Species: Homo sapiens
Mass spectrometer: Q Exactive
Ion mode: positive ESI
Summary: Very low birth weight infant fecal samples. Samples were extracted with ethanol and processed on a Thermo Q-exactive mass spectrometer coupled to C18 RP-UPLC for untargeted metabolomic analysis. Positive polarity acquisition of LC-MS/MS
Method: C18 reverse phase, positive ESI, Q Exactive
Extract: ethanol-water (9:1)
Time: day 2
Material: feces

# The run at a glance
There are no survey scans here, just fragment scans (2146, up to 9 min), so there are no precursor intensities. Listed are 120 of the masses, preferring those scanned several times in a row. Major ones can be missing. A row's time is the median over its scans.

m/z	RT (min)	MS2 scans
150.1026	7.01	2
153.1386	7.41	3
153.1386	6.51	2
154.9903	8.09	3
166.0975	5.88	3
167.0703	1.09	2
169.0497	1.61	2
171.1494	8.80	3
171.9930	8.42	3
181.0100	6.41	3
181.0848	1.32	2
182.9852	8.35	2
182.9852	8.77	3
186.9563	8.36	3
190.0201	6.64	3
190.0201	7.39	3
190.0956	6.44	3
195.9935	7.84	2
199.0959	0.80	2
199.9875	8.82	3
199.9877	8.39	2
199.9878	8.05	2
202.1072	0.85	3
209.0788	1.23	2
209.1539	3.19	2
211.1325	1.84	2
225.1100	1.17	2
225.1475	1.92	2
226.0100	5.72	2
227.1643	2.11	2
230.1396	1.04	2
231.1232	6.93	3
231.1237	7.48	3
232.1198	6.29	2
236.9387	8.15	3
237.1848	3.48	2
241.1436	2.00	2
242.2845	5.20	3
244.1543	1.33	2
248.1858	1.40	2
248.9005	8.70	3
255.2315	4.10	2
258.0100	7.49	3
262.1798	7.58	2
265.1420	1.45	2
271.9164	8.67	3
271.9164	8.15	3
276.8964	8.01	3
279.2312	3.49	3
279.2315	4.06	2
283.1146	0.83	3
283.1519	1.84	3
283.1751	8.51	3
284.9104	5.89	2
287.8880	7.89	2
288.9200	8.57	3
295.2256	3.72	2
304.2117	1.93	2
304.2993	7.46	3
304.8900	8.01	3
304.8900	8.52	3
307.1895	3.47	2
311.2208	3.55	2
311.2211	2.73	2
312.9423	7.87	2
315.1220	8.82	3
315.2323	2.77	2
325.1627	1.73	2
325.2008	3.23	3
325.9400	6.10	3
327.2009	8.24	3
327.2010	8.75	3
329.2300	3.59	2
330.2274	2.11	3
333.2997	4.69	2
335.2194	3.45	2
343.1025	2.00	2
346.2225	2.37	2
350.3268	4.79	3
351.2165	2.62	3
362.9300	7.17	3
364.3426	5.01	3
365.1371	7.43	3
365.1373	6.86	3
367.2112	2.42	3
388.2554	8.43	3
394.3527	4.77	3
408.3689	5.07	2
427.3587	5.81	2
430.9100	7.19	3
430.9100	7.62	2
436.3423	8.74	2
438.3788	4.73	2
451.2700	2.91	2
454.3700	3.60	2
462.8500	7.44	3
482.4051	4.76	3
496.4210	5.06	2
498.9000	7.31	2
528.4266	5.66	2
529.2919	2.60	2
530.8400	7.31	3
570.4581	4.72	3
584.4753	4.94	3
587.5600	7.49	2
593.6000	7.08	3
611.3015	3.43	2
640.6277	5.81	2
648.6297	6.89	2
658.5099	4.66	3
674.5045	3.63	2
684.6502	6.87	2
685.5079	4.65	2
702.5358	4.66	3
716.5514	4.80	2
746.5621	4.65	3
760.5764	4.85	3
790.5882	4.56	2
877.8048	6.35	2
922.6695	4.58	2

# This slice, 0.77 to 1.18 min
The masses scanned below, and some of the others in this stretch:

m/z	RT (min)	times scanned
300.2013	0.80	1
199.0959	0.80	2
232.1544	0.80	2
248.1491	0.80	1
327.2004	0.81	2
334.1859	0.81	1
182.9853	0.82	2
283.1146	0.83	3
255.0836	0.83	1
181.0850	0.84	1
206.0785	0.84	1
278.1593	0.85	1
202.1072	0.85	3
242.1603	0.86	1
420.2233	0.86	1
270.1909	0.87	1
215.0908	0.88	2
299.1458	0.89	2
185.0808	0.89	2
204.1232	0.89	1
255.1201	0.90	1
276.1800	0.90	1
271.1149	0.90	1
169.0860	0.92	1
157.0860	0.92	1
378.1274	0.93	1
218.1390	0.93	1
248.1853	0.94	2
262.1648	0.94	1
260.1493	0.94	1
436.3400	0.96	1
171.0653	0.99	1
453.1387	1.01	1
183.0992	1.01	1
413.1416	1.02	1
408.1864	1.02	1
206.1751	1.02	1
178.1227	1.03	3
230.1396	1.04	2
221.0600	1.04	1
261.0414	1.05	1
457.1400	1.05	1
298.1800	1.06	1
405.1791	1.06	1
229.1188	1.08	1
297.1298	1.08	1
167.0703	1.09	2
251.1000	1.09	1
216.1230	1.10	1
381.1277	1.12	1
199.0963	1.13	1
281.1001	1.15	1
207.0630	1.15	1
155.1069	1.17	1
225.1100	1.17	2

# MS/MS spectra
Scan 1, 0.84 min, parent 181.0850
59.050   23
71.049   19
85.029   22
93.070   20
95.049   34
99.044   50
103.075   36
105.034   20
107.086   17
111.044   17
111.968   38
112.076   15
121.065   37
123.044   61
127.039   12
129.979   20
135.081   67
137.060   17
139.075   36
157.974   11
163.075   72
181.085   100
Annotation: Composition C10H13O3+; not identified further.
Peaks:
59.050 C3H7O+
71.049 C4H7O+
85.029 C4H5O2+ (loss of C6H8O)
93.070 C7H9+ (loss of C3H4O3)
95.049 C6H7O+ (loss of C4H6O2)
99.044 C5H7O2+ (loss of C5H6O)
105.034 C7H5O+ (loss of C3H8O2)
107.086 C8H11+ (loss of C2H2O3)
111.044 C6H7O2+ (loss of C4H6O)
121.065 C8H9O+ (loss of C2H4O2)
123.044 C7H7O2+ (loss of C3H6O)
127.039 C6H7O3+ (loss of C4H6)
135.081 C9H11O+ (loss of CH2O2)
137.060 C8H9O2+ (loss of C2H4O)
139.075 C8H11O2+ (loss of C2H2O)
163.075 C10H11O2+ (loss of H2O)
181.085 precursor

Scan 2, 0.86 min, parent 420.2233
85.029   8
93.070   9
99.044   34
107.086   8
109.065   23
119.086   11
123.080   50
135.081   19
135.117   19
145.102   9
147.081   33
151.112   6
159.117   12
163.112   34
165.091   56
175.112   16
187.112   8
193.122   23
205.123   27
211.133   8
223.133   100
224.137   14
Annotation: C19H34NO9+; most likely C19H30O9 as [M+NH4]+. No structure assigned.
Peaks:
85.029 C4H5O2+
93.070 C7H9+
99.044 C5H7O2+
107.086 C8H11+
109.065 C7H9O+
119.086 C9H11+
123.080 C8H11O+
135.081 C9H11O+
135.117 C10H15+
145.102 C11H13+
147.081 C10H11O+
151.112 C10H15O+
159.117 C12H15+
163.112 C11H15O+
165.091 C10H13O2+
175.112 C12H15O+
187.112 C13H15O+
193.122 C12H17O2+
205.123 C13H17O2+
211.133 C12H19O3+
223.133 C13H19O3+

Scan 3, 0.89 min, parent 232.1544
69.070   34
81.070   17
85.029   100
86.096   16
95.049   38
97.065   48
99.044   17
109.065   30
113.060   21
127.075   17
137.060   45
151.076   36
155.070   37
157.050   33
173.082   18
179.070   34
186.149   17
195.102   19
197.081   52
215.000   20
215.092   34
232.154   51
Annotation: Lipid: CAR 4:0 (C11H21NO4, [M+H]+). The spectrum gives chain length, not branching or attachment site.
Peaks:
69.070 C5H9+
81.070 C6H9+
85.029 C4H5O2+
86.096 C5H12N+
95.049 C6H7O+
97.065 C6H9O+
99.044 C5H7O2+
109.065 C7H9O+
113.060 C6H9O2+
127.075 C7H11O2+
137.060 C8H9O2+
151.076 C9H11O2+
155.070 C8H11O3+
186.149 C10H20NO2+ (loss of CH2O2)
232.154 precursor

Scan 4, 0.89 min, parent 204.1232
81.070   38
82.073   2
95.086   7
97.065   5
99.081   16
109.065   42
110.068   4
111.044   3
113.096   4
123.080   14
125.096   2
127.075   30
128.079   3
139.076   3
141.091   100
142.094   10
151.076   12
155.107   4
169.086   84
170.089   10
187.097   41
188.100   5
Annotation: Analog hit: gamma-Octanolactone | CCCCC1CCC(=O)O1 | [M+NH4]+ | delta +43.9898 | +CO2. 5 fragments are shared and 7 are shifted. So [M+NH4]+ of C9H14O4. Treat the relationship as a lead only.
Peaks:
81.070 C6H9+
111.044 C6H7O2+
125.096 C8H13O+ (loss of CH5NO3)
127.075 C7H11O2+ (loss of C2H7NO2)
141.091 C8H13O2+ (loss of CH5NO2)
151.076 C9H11O2+ (loss of 2 H2O + NH3)
169.086 C9H13O3+ (loss of H2O + NH3)
187.097 C9H15O4+ (loss of NH3)

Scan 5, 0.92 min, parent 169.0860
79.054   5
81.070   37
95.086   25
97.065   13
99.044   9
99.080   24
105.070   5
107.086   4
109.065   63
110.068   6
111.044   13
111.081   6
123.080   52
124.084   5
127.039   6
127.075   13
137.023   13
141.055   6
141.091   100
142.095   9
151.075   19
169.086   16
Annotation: Elutes with scan 4, and the two masses fit one molecule, C9H14O4, as [M+NH4]+ there and [M+H-H2O]+ here. So this ion is probably C9H13O3+.
Peaks:
79.054 C6H7+ (loss of C3H6O3)
81.070 C6H9+ (loss of C3H4O3)
95.086 C7H11+ (loss of C2H2O3)
97.065 C6H9O+ (loss of C3H4O2)
99.044 C5H7O2+ (loss of C4H6O)
99.080 C6H11O+ (loss of C3H2O2)
105.070 C8H9+ (loss of CH2O2 + H2O)
109.065 C7H9O+ (loss of C2H4O2)
111.044 C6H7O2+ (loss of C3H6O)
111.081 C7H11O+ (loss of C2H2O2)
123.080 C8H11O+ (loss of CH2O2)
127.039 C6H7O3+ (loss of C3H6)
127.075 C7H11O2+ (loss of C2H2O)
141.055 C7H9O3+ (loss of C2H4)
141.091 C8H13O2+ (loss of CO)
151.075 C9H11O2+ (loss of H2O)
169.086 precursor

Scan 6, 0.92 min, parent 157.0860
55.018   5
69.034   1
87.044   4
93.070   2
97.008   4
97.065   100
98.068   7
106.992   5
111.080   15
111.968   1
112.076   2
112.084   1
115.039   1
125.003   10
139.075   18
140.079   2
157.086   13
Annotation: Composition C8H13O3+; not identified further.
Peaks:
55.018 C3H3O+
87.044 C4H7O2+ (loss of C4H6O)
97.065 C6H9O+ (loss of C2H4O2)
111.080 C7H11O+ (loss of CH2O2)
139.075 C8H11O2+ (loss of H2O)
157.086 precursor

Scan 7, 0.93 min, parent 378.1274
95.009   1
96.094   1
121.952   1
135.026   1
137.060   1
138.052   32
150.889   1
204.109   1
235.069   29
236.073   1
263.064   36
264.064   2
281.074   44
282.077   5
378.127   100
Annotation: C15H21N3NaO7+; most likely C15H21N3O7 as [M+Na]+. No structure assigned.
Peaks:
138.052 C5H9NNaO2+
235.069 C9H12N2NaO4+
263.064 C10H12N2NaO5+
281.074 C10H14N2NaO6+ (loss of C5H7NO)
378.127 precursor
Structure candidates for C15H21N3O7 [M+Na]+, most likely first:
O=C(O)CCC(NC(=O)C1CCC(=O)N1)C(=O)N1CCCC1C(=O)O (in silico): 0.20
something else: 0.80

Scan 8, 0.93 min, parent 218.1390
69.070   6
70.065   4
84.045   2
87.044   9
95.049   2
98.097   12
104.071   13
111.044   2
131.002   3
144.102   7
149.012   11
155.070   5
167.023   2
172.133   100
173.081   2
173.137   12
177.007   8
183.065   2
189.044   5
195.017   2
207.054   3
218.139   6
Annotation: Composition C10H20NO4+; not identified further. Likely class: Carboxylic acids and derivatives.
Peaks:
69.070 C5H9+
70.065 C4H8N+
87.044 C4H7O2+
98.097 C6H12N+
104.071 C4H10NO2+
144.102 C7H14NO2+ (loss of C3H6O2)
155.070 C8H11O3+
172.133 C9H18NO2+ (loss of CH2O2)
218.139 precursor

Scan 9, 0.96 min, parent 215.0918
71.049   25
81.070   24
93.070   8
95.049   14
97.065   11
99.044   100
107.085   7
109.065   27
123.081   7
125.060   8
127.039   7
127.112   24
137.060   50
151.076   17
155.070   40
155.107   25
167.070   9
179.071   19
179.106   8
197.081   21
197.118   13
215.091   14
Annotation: C10H15O5+; most likely C10H14O5 as [M+H]+. No structure assigned.
Peaks:
71.049 C4H7O+
81.070 C6H9+
93.070 C7H9+
95.049 C6H7O+
97.065 C6H9O+
99.044 C5H7O2+
107.085 C8H11+
109.065 C7H9O+
123.081 C8H11O+ (loss of C2H4O4)
125.060 C7H9O2+ (loss of C3H6O3)
127.039 C6H7O3+ (loss of C4H8O2)
127.112 C8H15O+ (loss of C2O4)
137.060 C8H9O2+ (loss of C2H6O3)
151.076 C9H11O2+ (loss of CH2O2 + H2O)
155.070 C8H11O3+ (loss of C2H4O2)
167.070 C9H11O3+ (loss of CH4O2)
179.071 C10H11O3+ (loss of 2 H2O)
197.081 C10H13O4+ (loss of H2O)
215.091 precursor

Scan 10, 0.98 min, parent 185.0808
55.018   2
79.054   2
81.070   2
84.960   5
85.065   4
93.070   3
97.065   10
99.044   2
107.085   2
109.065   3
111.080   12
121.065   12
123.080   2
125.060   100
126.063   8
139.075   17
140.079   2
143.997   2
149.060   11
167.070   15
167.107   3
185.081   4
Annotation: Composition C9H13O4+; not identified further.
Peaks:
97.065 C6H9O+ (loss of C3H4O3)
111.080 C7H11O+ (loss of C2H2O3)
121.065 C8H9O+ (loss of CH2O2 + H2O)
125.060 C7H9O2+ (loss of C2H4O2)
139.075 C8H11O2+ (loss of CH2O2)
149.060 C9H9O2+ (loss of 2 H2O)
167.070 C9H11O3+ (loss of H2O)
185.081 precursor

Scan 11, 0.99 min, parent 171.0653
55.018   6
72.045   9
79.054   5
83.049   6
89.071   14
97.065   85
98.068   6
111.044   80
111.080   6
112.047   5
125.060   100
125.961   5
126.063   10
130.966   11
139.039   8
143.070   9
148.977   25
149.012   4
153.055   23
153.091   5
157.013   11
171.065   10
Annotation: Composition C8H11O4+; not identified further.
Peaks:
55.018 C3H3O+
79.054 C6H7+ (loss of C2H4O4)
83.049 C5H7O+ (loss of C3H4O3)
97.065 C6H9O+ (loss of C2H2O3)
111.044 C6H7O2+ (loss of C2H4O2)
125.060 C7H9O2+ (loss of CH2O2)
139.039 C7H7O3+ (loss of CH4O)
143.070 C7H11O3+ (loss of CO)
153.055 C8H9O3+ (loss of H2O)
171.065 precursor

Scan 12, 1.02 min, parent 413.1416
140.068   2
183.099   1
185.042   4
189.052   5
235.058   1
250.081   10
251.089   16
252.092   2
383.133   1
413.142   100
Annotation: C17H26NaO10+; most likely C17H26O10 as [M+Na]+. No structure assigned.
Peaks:
183.099 C8H16NaO3+
185.042 C6H10NaO5+
189.052 C9H10NaO3+
235.058 C10H12NaO5+
250.081 C11H15NaO5+•
251.089 C11H16NaO5+
383.133 C16H24NaO9+ (loss of CH2O)
413.142 precursor
Structure candidates for C17H26O10 [M+Na]+, most likely first:
COc1cc(CC(O)CO)cc(OC)c1OC1OC(CO)C(O)C(O)C1O: 0.48
something else: 0.52

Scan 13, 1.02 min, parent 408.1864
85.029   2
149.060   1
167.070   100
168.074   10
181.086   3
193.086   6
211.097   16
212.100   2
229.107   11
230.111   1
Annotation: Elutes with scan 12, and together they fit one molecule, C17H26O10, as [M+Na]+ there and [M+NH4]+ here. [M+NH4]+ of C17H26O10; a weak lead is COc1cc(CC(O)CO)cc(OC)c1OC1OC(CO)C(O)C(O)C1O or something close to it.
Peaks:
167.070 C9H11O3+
193.086 C11H13O3+
211.097 C11H15O4+
229.107 C11H17O5+

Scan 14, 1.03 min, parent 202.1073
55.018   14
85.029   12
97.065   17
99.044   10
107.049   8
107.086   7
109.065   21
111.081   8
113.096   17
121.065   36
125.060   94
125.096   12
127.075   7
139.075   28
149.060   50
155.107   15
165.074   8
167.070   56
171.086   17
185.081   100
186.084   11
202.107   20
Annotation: Composition C9H16NO4+; not identified further.
Peaks:
55.018 C3H3O+
85.029 C4H5O2+
97.065 C6H9O+
99.044 C5H7O2+
107.049 C7H7O+
107.086 C8H11+ (loss of CH5NO4)
109.065 C7H9O+ (loss of C2H7NO3)
111.081 C7H11O+ (loss of C2H5NO3)
113.096 C7H13O+ (loss of C2H3NO3)
121.065 C8H9O+
125.060 C7H9O2+ (loss of C2H7NO2)
125.096 C8H13O+ (loss of CH3NO3)
127.075 C7H11O2+ (loss of C2H5NO2)
139.075 C8H11O2+ (loss of CH5NO2)
149.060 C9H9O2+ (loss of 2 H2O + NH3)
167.070 C9H11O3+ (loss of H2O + NH3)
185.081 C9H13O4+ (loss of NH3)
202.107 precursor

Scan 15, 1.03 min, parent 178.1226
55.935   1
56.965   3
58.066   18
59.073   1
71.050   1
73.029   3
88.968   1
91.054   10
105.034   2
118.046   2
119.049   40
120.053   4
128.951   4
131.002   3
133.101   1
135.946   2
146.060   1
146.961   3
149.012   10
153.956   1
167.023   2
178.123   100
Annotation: Composition C11H16NO+; not identified further. Possibly formed in the source.
Peaks:
58.066 C3H8N+
91.054 C7H7+ (loss of C4H9NO)
105.034 C7H5O+ (loss of C4H11N)
119.049 C8H7O+ (loss of C3H9N)
178.123 precursor

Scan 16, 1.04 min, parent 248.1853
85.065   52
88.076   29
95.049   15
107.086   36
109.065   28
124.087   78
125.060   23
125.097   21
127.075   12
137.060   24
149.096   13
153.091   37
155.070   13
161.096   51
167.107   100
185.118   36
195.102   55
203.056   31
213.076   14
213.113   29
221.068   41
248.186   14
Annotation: Composition C12H26NO4+; not identified further.
Peaks:
85.065 C5H9O+
95.049 C6H7O+
107.086 C8H11+
109.065 C7H9O+
125.060 C7H9O2+
125.097 C8H13O+
127.075 C7H11O2+
149.096 C10H13O+
153.091 C9H13O2+
167.107 C10H15O2+
185.118 C10H17O3+
248.186 precursor

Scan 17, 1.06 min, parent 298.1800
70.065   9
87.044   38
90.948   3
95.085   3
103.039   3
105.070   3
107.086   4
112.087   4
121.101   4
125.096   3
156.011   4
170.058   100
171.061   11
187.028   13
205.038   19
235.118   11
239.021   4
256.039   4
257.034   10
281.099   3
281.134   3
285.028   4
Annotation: Best ion formula, uncertain: C19H24NO2+.

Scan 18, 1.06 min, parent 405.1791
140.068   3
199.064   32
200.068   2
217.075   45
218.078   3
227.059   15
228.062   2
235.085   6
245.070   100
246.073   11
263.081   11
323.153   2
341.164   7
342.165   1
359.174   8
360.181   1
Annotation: Tentative formulas, best first: C16H29N4O6S+ 0.11.

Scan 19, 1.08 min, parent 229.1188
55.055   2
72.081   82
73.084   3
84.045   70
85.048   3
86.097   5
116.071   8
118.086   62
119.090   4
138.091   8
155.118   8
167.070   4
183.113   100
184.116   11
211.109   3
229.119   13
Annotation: Composition C10H17N2O4+; not identified further. Likely class: Carboxylic acids and derivatives.
Peaks:
72.081 C4H10N+
84.045 C4H6NO+
86.097 C5H12N+
116.071 C5H10NO2+
118.086 C5H12NO2+
138.091 C8H12NO+ (loss of C2H5NO3)
155.118 C8H15N2O+ (loss of C2H2O3)
167.070 C9H11O3+ (loss of CH6N2O)
183.113 C9H15N2O2+ (loss of CH2O2)
229.119 precursor

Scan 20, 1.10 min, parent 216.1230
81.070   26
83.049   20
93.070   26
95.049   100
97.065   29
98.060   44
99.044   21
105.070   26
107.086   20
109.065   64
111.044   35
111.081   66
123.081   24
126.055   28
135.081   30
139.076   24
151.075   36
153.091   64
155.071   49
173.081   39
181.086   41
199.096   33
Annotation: Best ion formula, uncertain: C10H18NO4+.
Peaks:
81.070 C6H9+
83.049 C5H7O+
93.070 C7H9+
95.049 C6H7O+
97.065 C6H9O+
99.044 C5H7O2+
105.070 C8H9+
107.086 C8H11+
109.065 C7H9O+
111.044 C6H7O2+
111.081 C7H11O+
123.081 C8H11O+ (loss of C2H7NO3)
135.081 C9H11O+
139.076 C8H11O2+ (loss of C2H7NO2)
151.075 C9H11O2+
153.091 C9H13O2+ (loss of CH5NO2)
155.071 C8H11O3+ (loss of C2H7NO)
173.081 C8H13O4+ (loss of C2H5N)
181.086 C10H13O3+ (loss of H2O + NH3)
199.096 C10H15O4+ (loss of NH3)

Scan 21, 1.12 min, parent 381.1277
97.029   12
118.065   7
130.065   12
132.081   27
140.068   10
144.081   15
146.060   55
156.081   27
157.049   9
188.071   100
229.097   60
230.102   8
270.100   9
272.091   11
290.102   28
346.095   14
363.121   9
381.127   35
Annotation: C17H21N2O8+; most likely C17H20N2O8 as [M+H]+. No structure assigned.
Peaks:
97.029 C5H5O2+
118.065 C8H8N+
130.065 C9H8N+
132.081 C9H10N+
144.081 C10H10N+
146.060 C9H8NO+
156.081 C11H10N+
157.049 C7H9O4+
188.071 C11H10NO2+
229.097 C13H13N2O2+
272.091 C15H14NO4+
290.102 C15H16NO5+ (loss of C2H5NO3)
363.121 C17H19N2O7+ (loss of H2O)
381.127 precursor
Structure candidates for C17H20N2O8 [M+H]+, most likely first:
O=C(O)C(Cc1c[nH]c2ccccc12)NC(=O)C1OC(O)C(O)C(O)C1O (in silico): 0.06
NC(Cc1cn(C2OC(C(=O)O)C(O)C(O)C2O)c2ccccc12)C(=O)O (in silico): 0.04
something else: 0.90

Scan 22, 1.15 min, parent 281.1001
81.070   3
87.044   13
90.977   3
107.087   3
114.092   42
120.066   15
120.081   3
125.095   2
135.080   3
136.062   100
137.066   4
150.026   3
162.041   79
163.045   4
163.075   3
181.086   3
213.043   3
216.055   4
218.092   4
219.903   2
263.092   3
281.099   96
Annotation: C10H13N6O4+; most likely C10H12N6O4 as [M+H]+. No structure assigned.
Peaks:
87.044 C4H7O2+
120.066 C4H10NO3+
136.062 C5H6N5+
162.041 C6H4N5O+
281.099 precursor
Structure candidates for C10H12N6O4 [M+H]+, most likely first:
3-hydroxy-2-(7H-purin-6-ylcarbamoylamino)butanoic acid, CC(O)C(NC(=O)Nc1ncnc2nc[nH]c12)C(=O)O: 0.27
something else: 0.73

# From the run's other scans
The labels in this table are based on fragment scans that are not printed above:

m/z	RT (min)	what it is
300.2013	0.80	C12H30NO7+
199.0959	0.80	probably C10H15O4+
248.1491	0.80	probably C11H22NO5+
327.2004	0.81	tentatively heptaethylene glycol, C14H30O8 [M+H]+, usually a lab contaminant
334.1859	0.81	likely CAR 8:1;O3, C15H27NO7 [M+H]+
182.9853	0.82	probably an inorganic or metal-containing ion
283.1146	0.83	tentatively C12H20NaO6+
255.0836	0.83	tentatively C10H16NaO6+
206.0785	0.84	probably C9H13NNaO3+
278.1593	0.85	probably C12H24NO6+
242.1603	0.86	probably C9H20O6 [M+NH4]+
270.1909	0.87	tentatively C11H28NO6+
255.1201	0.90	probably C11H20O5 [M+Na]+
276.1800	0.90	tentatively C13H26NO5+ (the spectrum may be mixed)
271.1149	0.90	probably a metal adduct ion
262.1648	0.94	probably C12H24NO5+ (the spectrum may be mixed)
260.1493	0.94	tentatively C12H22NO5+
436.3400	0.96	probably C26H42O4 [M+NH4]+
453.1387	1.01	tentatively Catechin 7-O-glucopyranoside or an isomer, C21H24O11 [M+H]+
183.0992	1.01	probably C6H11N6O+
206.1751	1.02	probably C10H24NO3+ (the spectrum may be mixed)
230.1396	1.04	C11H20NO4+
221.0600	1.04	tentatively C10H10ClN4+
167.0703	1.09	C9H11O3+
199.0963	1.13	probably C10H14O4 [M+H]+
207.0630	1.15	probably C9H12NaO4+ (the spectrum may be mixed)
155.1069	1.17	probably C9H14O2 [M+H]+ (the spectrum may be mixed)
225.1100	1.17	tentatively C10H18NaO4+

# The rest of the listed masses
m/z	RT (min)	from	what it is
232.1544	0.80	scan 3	CAR 4:0, C11H21NO4 [M+H]+
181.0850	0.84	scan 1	C10H13O3+
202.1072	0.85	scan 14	C9H16NO4+
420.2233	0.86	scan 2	probably C19H30O9 [M+NH4]+
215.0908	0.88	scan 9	probably C10H14O5 [M+H]+
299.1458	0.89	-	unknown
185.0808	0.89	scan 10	C9H13O4+
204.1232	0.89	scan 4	probably C9H14O4 [M+NH4]+
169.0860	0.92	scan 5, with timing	probably [M+H-H2O]+ of the molecule that gives 204.1232 (C9H14O4)
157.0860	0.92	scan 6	C8H13O3+
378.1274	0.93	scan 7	probably C15H21N3O7 [M+Na]+
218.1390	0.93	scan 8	C10H20NO4+
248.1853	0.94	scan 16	C12H26NO4+
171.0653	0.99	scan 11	C8H11O4+
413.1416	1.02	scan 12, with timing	probably [M+Na]+ of the molecule that gives 408.1864 (tentatively COc1cc(CC(O)CO)cc(OC)c1OC1OC(CO)C(O)C(O)C1O or an isomer)
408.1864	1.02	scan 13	tentatively COc1cc(CC(O)CO)cc(OC)c1OC1OC(CO)C(O)C(O)C1O or an isomer, C17H26O10 [M+NH4]+
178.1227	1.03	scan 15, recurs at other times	C11H16NO+ (perhaps background, or a peak's tail)
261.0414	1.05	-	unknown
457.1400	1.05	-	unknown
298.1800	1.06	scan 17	tentatively C19H24NO2+
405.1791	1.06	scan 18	unknown
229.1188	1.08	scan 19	C10H17N2O4+
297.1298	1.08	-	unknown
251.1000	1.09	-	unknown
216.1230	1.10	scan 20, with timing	probably [M+NH4]+ of the molecule that gives 199.0963 (C10H14O4)
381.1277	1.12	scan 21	probably C17H20N2O8 [M+H]+
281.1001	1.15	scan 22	probably C10H12N6O4 [M+H]+

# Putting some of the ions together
- At 0.89 min, 2 masses probably come from one molecule, C9H14O4: 204.1232 [M+NH4]+ and 169.0860 [M+H-H2O]+.
- At 1.02 min, 2 masses probably come from one molecule, tentatively COc1cc(CC(O)CO)cc(OC)c1OC1OC(CO)C(O)C(O)C1O or an isomer (C17H26O10): 408.1864 [M+NH4]+ and 413.1416 [M+Na]+.
- At 1.13 min, 2 masses probably come from one molecule, C10H14O4: 199.0963 [M+H]+ and 216.1230 [M+NH4]+.